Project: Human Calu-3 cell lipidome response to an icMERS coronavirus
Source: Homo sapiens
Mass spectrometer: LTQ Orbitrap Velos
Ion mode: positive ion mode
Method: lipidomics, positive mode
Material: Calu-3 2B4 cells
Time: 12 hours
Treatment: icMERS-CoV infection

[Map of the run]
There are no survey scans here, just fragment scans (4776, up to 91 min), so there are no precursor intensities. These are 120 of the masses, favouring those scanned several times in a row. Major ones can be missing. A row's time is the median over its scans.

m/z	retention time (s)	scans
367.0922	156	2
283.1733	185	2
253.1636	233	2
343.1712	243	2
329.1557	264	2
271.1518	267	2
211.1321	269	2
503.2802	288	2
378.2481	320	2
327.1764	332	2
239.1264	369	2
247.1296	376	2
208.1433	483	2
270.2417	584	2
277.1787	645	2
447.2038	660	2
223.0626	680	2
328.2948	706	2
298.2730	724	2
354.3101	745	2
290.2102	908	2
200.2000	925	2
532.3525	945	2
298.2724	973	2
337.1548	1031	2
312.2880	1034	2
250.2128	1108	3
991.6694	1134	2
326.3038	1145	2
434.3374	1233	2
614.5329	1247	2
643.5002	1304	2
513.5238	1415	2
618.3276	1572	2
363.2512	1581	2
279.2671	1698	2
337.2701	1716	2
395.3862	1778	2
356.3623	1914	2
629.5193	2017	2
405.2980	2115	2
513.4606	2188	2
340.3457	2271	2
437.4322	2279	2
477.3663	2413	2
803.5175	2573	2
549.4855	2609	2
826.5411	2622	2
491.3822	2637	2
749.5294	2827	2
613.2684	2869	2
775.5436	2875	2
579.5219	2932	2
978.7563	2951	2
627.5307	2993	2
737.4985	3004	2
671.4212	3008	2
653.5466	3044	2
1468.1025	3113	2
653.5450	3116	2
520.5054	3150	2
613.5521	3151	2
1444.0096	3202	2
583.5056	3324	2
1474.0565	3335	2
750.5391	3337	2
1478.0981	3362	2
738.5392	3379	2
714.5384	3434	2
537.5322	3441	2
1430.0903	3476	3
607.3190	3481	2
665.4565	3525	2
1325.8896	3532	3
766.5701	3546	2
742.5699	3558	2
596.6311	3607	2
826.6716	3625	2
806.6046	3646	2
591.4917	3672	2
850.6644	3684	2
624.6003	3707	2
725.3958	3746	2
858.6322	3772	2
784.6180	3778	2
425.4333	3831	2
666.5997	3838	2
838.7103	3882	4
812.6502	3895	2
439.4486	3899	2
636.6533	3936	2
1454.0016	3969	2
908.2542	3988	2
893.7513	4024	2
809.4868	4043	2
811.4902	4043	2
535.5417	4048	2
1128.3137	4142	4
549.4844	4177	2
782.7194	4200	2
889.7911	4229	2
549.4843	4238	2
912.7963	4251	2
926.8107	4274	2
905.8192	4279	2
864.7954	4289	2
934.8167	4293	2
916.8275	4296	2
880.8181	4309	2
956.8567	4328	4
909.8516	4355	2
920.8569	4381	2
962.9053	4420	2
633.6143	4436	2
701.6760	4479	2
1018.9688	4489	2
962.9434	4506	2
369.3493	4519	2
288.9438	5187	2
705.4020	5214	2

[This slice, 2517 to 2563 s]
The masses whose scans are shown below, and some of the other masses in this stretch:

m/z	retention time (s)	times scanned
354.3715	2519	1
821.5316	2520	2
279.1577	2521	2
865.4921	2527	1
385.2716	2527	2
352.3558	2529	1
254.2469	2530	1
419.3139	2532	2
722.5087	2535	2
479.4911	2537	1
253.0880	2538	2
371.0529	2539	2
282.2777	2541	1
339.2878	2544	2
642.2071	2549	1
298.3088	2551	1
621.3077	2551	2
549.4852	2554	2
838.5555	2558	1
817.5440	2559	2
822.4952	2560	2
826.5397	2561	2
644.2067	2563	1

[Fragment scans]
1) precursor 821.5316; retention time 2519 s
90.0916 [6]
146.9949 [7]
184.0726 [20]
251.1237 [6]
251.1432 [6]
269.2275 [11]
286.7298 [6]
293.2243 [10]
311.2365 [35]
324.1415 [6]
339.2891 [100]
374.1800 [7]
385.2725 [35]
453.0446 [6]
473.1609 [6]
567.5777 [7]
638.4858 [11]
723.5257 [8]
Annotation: C46H78O10P+; most likely C46H77O10P as [M+H]+. No structure assigned. Likely class: Glycerophospholipids.
Fragment ions: 251.1432: C18H19O+; 293.2243: C15H34O3P+; 311.2365: C22H31O+; 339.2891: C21H39O3+

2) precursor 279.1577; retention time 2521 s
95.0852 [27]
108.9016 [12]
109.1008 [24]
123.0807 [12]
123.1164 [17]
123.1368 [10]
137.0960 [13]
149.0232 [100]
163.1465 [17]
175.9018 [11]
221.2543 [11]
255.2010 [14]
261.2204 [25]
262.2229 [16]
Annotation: C16H23O4+; most likely C16H22O4 as [M+H]+. No structure assigned. Likely class: Benzene and substituted derivatives.
Fragment ions: 95.0852: C7H11+; 109.1008: C8H13+; 123.0807: C8H11O+; 123.1164: C9H15+; 137.0960: C9H13O+; 149.0232: C8H5O3+

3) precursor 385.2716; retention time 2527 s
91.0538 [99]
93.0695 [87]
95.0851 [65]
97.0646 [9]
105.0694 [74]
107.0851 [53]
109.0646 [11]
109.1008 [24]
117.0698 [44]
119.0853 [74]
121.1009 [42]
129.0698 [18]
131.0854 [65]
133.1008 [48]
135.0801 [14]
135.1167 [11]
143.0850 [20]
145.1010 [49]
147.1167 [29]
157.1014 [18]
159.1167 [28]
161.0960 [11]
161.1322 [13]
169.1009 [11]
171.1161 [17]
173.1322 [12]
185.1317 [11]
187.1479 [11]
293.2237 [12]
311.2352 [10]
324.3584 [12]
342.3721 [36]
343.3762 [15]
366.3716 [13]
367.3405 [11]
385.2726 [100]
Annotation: The ion is C25H37O3+.
Fragment ions: 91.0538: C7H7+; 93.0695: C7H9+; 95.0851: C7H11+; 97.0646: C6H9O+; 105.0694: C8H9+; 107.0851: C8H11+; 109.0646: C7H9O+; 109.1008: C8H13+; 117.0698: C9H9+; 119.0853: C9H11+; 121.1009: C9H13+; 129.0698: C10H9+; 131.0854: C10H11+; 133.1008: C10H13+; 135.0801: C9H11O+; 135.1167: C10H15+; 143.0850: C11H11+; 145.1010: C11H13+; 147.1167: C11H15+; 157.1014: C12H13+; 159.1167: C12H15+; 161.0960: C11H13O+; 161.1322: C12H17+; 169.1009: C13H13+; 171.1161: C13H15+; 173.1322: C13H17+; 185.1317: C14H17+; 187.1479: C14H19+; 311.2352: C22H31O+ (loss of C3H6O2); 385.2726: C25H37O3+ (precursor)

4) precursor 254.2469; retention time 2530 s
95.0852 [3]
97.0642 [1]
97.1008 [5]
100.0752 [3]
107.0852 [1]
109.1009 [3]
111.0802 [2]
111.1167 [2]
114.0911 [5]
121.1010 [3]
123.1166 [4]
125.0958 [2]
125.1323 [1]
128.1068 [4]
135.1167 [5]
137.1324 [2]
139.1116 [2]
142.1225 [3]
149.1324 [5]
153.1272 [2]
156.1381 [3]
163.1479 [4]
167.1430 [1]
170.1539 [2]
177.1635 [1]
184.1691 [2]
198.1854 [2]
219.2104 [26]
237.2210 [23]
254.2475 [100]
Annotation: C16H32NO+; most likely C16H31NO as [M+H]+. No structure assigned.
Fragment ions: 95.0852: C7H11+; 97.0642: C6H9O+; 97.1008: C7H13+; 100.0752: C5H10NO+; 107.0852: C8H11+; 109.1009: C8H13+; 111.0802: C7H11O+; 111.1167: C8H15+; 114.0911: C6H12NO+; 121.1010: C9H13+; 123.1166: C9H15+; 125.0958: C8H13O+; 125.1323: C9H17+; 128.1068: C7H14NO+; 135.1167: C10H15+; 137.1324: C10H17+; 139.1116: C9H15O+; 142.1225: C8H16NO+; 153.1272: C10H17O+; 156.1381: C9H18NO+ (loss of C7H14); 167.1430: C11H19O+ (loss of C5H13N); 170.1539: C10H20NO+ (loss of C6H12); 177.1635: C13H21+; 184.1691: C11H22NO+ (loss of C5H10); 198.1854: C12H24NO+ (loss of C4H8); 219.2104: C16H27+ (loss of H2O + NH3); 237.2210: C16H29O+ (loss of NH3); 254.2475: C16H32NO+ (precursor)

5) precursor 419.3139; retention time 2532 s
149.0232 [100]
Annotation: C26H43O4+; most likely C26H42O4 as [M+H]+. No structure assigned. Likely class: Benzene and substituted derivatives.
Fragment ions: 149.0232: C8H5O3+

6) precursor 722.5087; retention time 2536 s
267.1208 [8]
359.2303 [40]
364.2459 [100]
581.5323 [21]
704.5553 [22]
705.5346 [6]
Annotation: The ion is C41H73NO7P+. A better scan would help confirm this.

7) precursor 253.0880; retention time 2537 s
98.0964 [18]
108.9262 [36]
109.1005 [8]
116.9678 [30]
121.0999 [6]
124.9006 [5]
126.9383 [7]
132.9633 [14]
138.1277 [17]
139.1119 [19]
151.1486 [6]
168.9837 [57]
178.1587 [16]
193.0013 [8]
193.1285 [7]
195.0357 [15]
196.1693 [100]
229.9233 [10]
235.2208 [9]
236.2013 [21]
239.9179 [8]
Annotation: Low-mass fragments fit 139.1119 C9H15O+, 109.1005 C8H13+.

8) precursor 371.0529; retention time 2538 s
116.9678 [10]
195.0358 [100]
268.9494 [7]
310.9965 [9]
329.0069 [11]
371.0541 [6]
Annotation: Reads as metal adduct ion.

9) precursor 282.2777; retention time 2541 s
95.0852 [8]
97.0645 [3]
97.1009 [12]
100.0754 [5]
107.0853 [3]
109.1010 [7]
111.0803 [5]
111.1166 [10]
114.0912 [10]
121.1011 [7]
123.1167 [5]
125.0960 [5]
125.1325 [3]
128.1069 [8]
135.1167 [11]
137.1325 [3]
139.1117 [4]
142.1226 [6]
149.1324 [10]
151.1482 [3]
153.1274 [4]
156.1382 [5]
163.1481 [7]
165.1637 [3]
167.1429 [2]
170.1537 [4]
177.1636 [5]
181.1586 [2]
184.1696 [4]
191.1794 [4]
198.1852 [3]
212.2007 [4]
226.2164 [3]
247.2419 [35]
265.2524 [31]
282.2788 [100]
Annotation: FA 18:1 amide, C18H35NO, [M+H]+ (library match). Double-bond position and branching are not determined.
Fragment ions: 95.0852: C7H11+; 97.0645: C6H9O+; 97.1009: C7H13+; 100.0754: C5H10NO+; 107.0853: C8H11+; 109.1010: C8H13+; 111.0803: C7H11O+; 111.1166: C8H15+; 114.0912: C6H12NO+; 121.1011: C9H13+; 123.1167: C9H15+; 125.0960: C8H13O+; 125.1325: C9H17+; 128.1069: C7H14NO+; 135.1167: C10H15+; 137.1325: C10H17+; 139.1117: C9H15O+; 142.1226: C8H16NO+; 149.1324: C11H17+; 151.1482: C11H19+; 153.1274: C10H17O+; 156.1382: C9H18NO+; 165.1637: C12H21+; 167.1429: C11H19O+; 170.1537: C10H20NO+; 181.1586: C12H21O+; 184.1696: C11H22NO+ (loss of C7H14); 198.1852: C12H24NO+ (loss of C6H12); 212.2007: C13H26NO+ (loss of C5H10); 226.2164: C14H28NO+ (loss of C4H8); 247.2419: C18H31+ (loss of H2O + NH3); 265.2524: C18H33O+ (loss of NH3); 282.2788: C18H36NO+ (precursor)

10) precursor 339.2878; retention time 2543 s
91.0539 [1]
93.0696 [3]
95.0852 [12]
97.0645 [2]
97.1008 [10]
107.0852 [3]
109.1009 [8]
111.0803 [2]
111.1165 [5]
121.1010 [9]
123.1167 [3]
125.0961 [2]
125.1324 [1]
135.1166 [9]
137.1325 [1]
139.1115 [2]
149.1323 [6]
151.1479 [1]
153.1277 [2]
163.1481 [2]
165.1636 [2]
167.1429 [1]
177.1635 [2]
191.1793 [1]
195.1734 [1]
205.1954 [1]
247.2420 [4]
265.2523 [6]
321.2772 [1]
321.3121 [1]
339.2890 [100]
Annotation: C21H39O3+; most likely C21H40O4 as [M+H-H2O]+. No structure assigned.
Fragment ions: 91.0539: C7H7+; 93.0696: C7H9+; 95.0852: C7H11+; 97.0645: C6H9O+; 97.1008: C7H13+; 107.0852: C8H11+; 109.1009: C8H13+; 111.0803: C7H11O+; 111.1165: C8H15+; 121.1010: C9H13+; 123.1167: C9H15+; 125.0961: C8H13O+; 125.1324: C9H17+; 135.1166: C10H15+; 137.1325: C10H17+; 139.1115: C9H15O+; 149.1323: C11H17+; 151.1479: C11H19+; 153.1277: C10H17O+; 163.1481: C12H19+; 165.1636: C12H21+; 167.1429: C11H19O+; 177.1635: C13H21+; 191.1793: C14H23+; 195.1734: C13H23O+; 205.1954: C15H25+; 247.2420: C18H31+ (loss of C3H8O3); 265.2523: C18H33O+ (loss of C3H6O2); 321.2772: C21H37O2+ (loss of H2O); 339.2890: C21H39O3+ (precursor)

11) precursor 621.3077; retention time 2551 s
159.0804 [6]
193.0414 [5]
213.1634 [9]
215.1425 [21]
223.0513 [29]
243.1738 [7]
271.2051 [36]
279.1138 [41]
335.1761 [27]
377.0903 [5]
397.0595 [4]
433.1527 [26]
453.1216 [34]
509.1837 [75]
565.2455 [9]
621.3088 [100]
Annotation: C33H51O7P2+; most likely C33H50O7P2 as [M+H]+. No structure assigned. Likely class: Benzene and substituted derivatives.
Fragment ions: 159.0804: C11H11O+; 213.1634: C16H21+; 215.1425: C15H19O+; 223.0513: C11H12O3P+; 243.1738: C17H23O+; 271.2051: C19H27O+; 279.1138: C15H20O3P+; 335.1761: C19H28O3P+; 377.0903: C15H23O7P2+; 397.0595: C17H19O7P2+; 433.1527: C19H31O7P2+; 453.1216: C21H27O7P2+; 509.1837: C25H35O7P2+; 565.2455: C29H43O7P2+ (loss of C4H8); 621.3088: C33H51O7P2+ (precursor)

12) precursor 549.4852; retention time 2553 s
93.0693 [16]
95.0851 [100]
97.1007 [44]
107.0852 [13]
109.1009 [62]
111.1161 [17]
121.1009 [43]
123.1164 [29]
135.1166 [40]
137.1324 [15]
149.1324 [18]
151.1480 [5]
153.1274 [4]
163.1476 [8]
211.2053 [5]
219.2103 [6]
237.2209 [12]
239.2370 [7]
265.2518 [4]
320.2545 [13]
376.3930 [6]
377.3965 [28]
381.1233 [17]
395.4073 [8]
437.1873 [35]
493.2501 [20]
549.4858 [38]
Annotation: C35H65O4+; most likely C35H66O5 as [M+H-H2O]+. No structure assigned. Likely class: Glycerolipids.
Fragment ions: 93.0693: C7H9+; 95.0851: C7H11+; 97.1007: C7H13+; 107.0852: C8H11+; 109.1009: C8H13+; 111.1161: C8H15+; 121.1009: C9H13+; 123.1164: C9H15+; 135.1166: C10H15+; 137.1324: C10H17+; 149.1324: C11H17+; 151.1480: C11H19+; 153.1274: C10H17O+; 163.1476: C12H19+; 211.2053: C14H27O+; 219.2103: C16H27+; 237.2209: C16H29O+; 239.2370: C16H31O+; 265.2518: C18H33O+; 549.4858: C35H65O4+ (precursor)

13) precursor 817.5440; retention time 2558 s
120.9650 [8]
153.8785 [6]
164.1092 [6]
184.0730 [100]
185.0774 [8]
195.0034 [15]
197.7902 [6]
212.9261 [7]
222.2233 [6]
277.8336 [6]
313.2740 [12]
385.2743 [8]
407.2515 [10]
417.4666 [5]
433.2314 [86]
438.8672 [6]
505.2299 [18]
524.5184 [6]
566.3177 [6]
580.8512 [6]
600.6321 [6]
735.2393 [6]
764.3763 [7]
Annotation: A weak lead: PC 38:9, C46H74NO8P, [M+NH4]+. A better scan would help confirm this.
Fragment ions: 184.0730: C5H15NO4P+; 313.2740: C19H37O3+; 385.2743: C25H37O3+; 524.5184: C37H66N+

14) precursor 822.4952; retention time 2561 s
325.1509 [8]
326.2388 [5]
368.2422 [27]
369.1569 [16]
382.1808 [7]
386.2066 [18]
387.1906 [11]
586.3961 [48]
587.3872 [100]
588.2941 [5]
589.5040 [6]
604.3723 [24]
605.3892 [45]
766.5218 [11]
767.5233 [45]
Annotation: Ion formula probably C44H72NO13+.
Fragment ions: 368.2422: C20H34NO5+; 369.1569: C21H23NO5+•; 382.1808: C26H24NO2+; 386.2066: C23H30O5+•; 586.3961: C31H56NO9+; 605.3892: C31H57O11+

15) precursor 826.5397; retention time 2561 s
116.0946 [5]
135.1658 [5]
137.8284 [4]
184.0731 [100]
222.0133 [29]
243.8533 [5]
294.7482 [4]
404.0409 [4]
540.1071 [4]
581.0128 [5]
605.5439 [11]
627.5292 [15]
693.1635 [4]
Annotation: Ion formula probably C41H81NO13P+. This ion alone may not settle the call.
Fragment ions: 184.0731: C5H15NO4P+

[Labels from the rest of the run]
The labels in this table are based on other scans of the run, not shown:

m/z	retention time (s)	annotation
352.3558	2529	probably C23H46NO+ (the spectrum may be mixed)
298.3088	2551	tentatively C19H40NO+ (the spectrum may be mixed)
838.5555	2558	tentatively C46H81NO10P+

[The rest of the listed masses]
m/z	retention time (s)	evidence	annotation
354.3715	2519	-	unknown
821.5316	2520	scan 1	probably C46H77O10P [M+H]+
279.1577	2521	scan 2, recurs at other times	probably C16H22O4 [M+H]+ (perhaps background, or a peak's tail)
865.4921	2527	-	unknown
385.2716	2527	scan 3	C25H37O3+
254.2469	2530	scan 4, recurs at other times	probably C16H31NO [M+H]+ (perhaps background, or a peak's tail)
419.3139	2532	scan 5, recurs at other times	probably C26H42O4 [M+H]+ (perhaps background, or a peak's tail)
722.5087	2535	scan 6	probably C41H73NO7P+
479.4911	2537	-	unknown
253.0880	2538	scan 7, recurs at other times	unknown (perhaps background, or a peak's tail)
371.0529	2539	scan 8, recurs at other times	probably a metal adduct ion (perhaps background, or a peak's tail)
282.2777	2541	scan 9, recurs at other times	putatively FA 18:1 amide, C18H35NO [M+H]+, usually a lab contaminant (perhaps background, or a peak's tail)
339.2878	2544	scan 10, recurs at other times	probably C21H40O4 [M+H-H2O]+ (perhaps background, or a peak's tail)
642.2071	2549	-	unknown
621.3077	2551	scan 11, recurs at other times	probably C33H50O7P2 [M+H]+ (perhaps background, or a peak's tail)
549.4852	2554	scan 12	probably C35H66O5 [M+H-H2O]+
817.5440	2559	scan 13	tentatively PC 38:9, C46H74NO8P [M+NH4]+
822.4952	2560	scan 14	tentatively C44H72NO13+
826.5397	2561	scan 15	tentatively C41H81NO13P+
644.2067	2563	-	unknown